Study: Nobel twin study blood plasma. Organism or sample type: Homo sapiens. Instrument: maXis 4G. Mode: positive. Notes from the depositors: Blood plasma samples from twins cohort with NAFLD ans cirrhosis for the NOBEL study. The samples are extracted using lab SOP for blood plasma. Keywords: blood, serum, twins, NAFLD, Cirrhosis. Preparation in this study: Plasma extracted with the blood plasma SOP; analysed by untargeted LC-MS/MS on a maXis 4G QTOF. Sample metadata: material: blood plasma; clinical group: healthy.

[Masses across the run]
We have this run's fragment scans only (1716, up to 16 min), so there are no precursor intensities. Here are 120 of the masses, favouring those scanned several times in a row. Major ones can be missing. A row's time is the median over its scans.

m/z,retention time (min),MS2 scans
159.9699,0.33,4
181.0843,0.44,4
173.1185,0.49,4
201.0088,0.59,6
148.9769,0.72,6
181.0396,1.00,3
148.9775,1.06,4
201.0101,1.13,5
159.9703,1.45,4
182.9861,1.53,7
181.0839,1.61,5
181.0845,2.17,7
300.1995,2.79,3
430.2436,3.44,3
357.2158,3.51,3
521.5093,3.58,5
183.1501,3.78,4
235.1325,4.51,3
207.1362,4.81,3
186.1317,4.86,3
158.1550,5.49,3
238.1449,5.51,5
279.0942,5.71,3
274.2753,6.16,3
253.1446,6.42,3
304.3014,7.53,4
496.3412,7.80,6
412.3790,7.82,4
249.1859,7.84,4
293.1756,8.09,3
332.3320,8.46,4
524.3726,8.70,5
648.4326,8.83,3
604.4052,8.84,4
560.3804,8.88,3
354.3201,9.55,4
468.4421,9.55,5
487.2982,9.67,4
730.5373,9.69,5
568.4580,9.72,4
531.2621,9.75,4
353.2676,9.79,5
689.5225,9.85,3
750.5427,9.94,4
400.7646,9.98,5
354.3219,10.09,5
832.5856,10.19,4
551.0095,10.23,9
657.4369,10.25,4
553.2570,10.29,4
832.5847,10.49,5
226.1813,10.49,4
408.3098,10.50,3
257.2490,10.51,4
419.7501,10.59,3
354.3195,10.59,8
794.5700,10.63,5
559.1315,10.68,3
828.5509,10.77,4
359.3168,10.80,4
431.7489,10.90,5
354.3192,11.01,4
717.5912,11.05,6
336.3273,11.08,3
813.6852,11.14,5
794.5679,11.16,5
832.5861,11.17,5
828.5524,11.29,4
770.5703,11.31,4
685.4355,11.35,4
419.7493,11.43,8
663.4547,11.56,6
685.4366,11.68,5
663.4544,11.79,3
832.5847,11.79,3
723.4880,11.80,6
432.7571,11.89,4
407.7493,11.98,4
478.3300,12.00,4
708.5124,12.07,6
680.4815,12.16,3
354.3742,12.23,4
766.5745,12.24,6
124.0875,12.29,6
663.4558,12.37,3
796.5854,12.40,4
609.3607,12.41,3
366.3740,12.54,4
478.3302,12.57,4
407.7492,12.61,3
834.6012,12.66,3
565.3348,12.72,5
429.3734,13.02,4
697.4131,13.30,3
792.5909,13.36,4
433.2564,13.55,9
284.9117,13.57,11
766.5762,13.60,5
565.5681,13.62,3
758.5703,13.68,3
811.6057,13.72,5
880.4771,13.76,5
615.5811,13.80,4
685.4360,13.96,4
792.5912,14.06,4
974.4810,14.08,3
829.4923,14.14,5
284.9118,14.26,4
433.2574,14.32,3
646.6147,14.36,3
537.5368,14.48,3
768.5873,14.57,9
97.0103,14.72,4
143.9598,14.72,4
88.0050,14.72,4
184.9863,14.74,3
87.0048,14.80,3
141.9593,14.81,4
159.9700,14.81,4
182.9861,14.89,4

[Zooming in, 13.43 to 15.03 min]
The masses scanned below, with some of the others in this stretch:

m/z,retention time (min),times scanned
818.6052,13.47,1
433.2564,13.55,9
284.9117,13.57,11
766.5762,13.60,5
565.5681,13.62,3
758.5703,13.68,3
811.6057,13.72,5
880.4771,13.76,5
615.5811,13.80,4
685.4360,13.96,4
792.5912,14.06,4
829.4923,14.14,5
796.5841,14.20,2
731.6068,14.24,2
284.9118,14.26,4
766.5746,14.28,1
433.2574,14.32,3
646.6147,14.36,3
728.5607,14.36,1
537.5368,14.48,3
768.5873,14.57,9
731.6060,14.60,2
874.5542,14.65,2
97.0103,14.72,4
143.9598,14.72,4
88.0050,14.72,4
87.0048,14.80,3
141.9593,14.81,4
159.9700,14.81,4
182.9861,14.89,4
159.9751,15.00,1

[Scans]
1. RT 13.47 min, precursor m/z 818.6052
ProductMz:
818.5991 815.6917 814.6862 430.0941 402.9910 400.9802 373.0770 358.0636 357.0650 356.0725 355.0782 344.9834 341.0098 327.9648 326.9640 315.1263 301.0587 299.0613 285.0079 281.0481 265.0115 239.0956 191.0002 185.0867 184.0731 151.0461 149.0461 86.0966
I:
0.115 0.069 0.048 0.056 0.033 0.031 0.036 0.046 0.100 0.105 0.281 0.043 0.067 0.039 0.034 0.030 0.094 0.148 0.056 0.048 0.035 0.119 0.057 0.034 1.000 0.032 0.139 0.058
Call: [M+H]+ of PC O-40:7, C48H84NO7P (rule-based lipid annotation).
Annotated peaks:
818.5991 C48H85NO7P+ precursor
184.0731 C5H15NO4P+
86.0966 C5H12N+

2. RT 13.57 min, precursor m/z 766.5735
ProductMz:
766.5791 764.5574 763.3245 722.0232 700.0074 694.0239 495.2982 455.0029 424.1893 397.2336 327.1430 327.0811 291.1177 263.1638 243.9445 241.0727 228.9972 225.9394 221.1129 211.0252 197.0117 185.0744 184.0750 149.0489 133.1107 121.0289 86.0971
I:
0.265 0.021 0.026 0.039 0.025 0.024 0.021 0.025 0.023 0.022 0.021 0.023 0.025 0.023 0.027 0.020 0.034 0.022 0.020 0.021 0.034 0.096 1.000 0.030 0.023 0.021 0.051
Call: Composition C44H81NO7P+; not identified further. Likely class: Glycerophospholipids.
Annotated peaks:
766.5791 C44H81NO7P+ precursor
184.0750 C12H10NO+
86.0971 C5H12N+

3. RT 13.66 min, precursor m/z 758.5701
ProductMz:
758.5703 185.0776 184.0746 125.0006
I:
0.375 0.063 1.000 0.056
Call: Fragments are those of a phosphatidylcholine. Mass fits PC 34:2, C42H80NO8P, as [M+H]+.
Annotated peaks:
758.5703 C42H81NO8P+ precursor
125.0006 C2H6O4P+

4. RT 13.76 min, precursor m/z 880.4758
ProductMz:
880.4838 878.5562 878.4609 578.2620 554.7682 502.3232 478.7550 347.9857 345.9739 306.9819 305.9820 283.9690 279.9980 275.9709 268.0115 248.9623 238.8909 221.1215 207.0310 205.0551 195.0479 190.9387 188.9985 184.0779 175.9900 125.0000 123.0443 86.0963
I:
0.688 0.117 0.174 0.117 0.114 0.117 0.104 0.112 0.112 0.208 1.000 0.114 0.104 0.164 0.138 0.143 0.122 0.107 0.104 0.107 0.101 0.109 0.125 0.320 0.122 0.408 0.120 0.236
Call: Unassigned.

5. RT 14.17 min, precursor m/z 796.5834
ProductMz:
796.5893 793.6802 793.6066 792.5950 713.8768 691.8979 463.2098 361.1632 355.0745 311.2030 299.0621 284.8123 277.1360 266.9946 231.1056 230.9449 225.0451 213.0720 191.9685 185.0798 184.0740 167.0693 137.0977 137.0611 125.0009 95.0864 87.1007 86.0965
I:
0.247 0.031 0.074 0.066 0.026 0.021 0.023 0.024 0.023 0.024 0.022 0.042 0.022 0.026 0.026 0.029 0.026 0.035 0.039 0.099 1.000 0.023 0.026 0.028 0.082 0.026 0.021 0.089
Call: Composition C45H83NO8P+; not identified further. Likely class: Glycerophospholipids.
Annotated peaks:
796.5893 C45H83NO8P+ precursor
184.0740 C5H15NO4P+
86.0965 C5H12N+

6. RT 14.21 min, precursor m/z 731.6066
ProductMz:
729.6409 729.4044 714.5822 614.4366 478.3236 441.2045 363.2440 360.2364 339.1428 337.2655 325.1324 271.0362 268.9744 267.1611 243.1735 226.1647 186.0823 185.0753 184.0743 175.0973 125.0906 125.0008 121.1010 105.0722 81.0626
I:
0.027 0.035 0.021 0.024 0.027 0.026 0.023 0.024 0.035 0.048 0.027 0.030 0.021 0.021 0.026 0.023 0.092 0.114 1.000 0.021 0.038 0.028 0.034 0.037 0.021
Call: Lipid: SM 36:1;O2 (C41H83N2O6P, [M+H]+). Sum composition; the individual chains are not resolved.
Annotated peaks:
184.0743 C5H15NO4P+

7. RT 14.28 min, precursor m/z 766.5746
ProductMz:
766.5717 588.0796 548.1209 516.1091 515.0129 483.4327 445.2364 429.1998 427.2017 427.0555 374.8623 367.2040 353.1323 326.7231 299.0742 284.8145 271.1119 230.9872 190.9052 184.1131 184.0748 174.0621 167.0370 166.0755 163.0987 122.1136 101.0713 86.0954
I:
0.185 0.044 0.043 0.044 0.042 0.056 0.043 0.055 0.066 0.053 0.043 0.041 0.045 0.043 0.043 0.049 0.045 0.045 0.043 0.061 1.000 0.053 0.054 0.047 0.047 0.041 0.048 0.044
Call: Lipid: PC O-36:5 (C44H80NO7P, [M+H]+). Sum composition; the individual chains are not resolved.
Annotated peaks:
766.5717 C44H81NO7P+ precursor
445.2364 C22H38O7P+
271.1119 C20H15O+
184.1131 C13H14N+
184.0748 C12H10NO+

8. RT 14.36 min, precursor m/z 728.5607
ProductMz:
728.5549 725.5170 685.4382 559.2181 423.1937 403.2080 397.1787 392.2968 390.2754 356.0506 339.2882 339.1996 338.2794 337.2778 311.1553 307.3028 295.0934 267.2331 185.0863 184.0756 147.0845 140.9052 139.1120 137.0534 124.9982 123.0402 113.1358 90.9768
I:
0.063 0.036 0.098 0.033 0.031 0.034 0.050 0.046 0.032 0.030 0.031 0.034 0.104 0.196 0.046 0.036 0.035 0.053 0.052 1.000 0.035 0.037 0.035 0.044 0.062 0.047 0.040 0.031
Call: Best ion formula, uncertain: C41H79NO7P+.
Annotated peaks:
728.5549 C41H79NO7P+ precursor
392.2968 C27H38NO+
337.2778 C24H35N+•
267.2331 C17H31O2+
184.0756 C12H10NO+

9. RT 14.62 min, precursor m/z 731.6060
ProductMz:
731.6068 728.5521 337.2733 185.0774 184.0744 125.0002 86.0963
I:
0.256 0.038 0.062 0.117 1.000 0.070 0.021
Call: Lipid: SM 36:1;O2 (C41H83N2O6P, [M+H]+). Only the total of carbons and double bonds is known.
Annotated peaks:
731.6068 C41H84N2O6P+ precursor
337.2733 C21H37O3+
125.0002 C2H6O4P+

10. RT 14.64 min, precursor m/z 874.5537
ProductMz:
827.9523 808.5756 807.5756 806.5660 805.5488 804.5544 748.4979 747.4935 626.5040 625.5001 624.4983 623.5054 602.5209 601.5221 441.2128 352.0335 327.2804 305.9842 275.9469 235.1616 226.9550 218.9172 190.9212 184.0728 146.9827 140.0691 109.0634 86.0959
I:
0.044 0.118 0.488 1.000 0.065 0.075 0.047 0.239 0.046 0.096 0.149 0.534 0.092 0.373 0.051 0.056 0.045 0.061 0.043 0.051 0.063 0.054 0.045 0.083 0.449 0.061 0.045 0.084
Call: Best ion formula, uncertain: C47H82NNaO10P+. Another ion of the same compound would help confirm this.
Annotated peaks:
807.5756 C46H82NO8P+•
623.5054 C41H67O4+
226.9550 C2H5NaO9P+
146.9827 C2H5NaO4P+
140.0691 C5H11NNaO2+
109.0634 C5H10NaO+
86.0959 C5H12N+

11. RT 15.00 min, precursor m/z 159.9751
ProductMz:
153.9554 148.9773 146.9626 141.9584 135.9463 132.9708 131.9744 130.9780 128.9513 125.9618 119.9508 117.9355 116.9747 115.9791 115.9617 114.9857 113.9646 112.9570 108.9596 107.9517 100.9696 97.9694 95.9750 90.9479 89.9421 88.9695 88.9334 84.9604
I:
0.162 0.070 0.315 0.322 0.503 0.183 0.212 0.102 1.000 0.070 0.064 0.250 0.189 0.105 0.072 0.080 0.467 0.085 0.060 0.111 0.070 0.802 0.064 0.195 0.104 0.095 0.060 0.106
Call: Reads as inorganic or metal-containing ion.

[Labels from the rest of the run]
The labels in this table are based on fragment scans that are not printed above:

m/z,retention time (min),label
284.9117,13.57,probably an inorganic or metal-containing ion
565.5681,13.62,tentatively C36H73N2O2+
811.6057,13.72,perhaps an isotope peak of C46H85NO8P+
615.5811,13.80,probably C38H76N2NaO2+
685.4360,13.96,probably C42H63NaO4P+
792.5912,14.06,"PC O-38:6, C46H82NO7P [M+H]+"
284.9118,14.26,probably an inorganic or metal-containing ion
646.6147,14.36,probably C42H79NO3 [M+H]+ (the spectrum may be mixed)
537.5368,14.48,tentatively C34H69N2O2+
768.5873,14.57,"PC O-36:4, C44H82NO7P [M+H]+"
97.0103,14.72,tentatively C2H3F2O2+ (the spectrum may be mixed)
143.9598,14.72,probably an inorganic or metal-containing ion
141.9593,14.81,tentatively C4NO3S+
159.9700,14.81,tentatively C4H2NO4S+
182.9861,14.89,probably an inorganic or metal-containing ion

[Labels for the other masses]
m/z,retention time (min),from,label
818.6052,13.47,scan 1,"PC O-40:7, C48H84NO7P [M+H]+"
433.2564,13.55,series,"likely an ethoxylated polymer, one of a series 44.026 Da apart in neutral mass"
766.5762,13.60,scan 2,C44H81NO7P+
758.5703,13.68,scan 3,"PC 34:2, C42H80NO8P [M+H]+"
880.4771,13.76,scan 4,unassigned
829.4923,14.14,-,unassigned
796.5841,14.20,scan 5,C45H83NO8P+
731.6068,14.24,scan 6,"SM 36:1;O2, C41H83N2O6P [M+H]+"
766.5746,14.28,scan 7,"PC O-36:5, C44H80NO7P [M+H]+"
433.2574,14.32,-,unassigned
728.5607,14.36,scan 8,tentatively C41H79NO7P+
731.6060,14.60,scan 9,"SM 36:1;O2, C41H83N2O6P [M+H]+"
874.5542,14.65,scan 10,tentatively C47H82NNaO10P+
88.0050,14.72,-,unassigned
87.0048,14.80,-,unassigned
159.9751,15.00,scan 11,probably an inorganic or metal-containing ion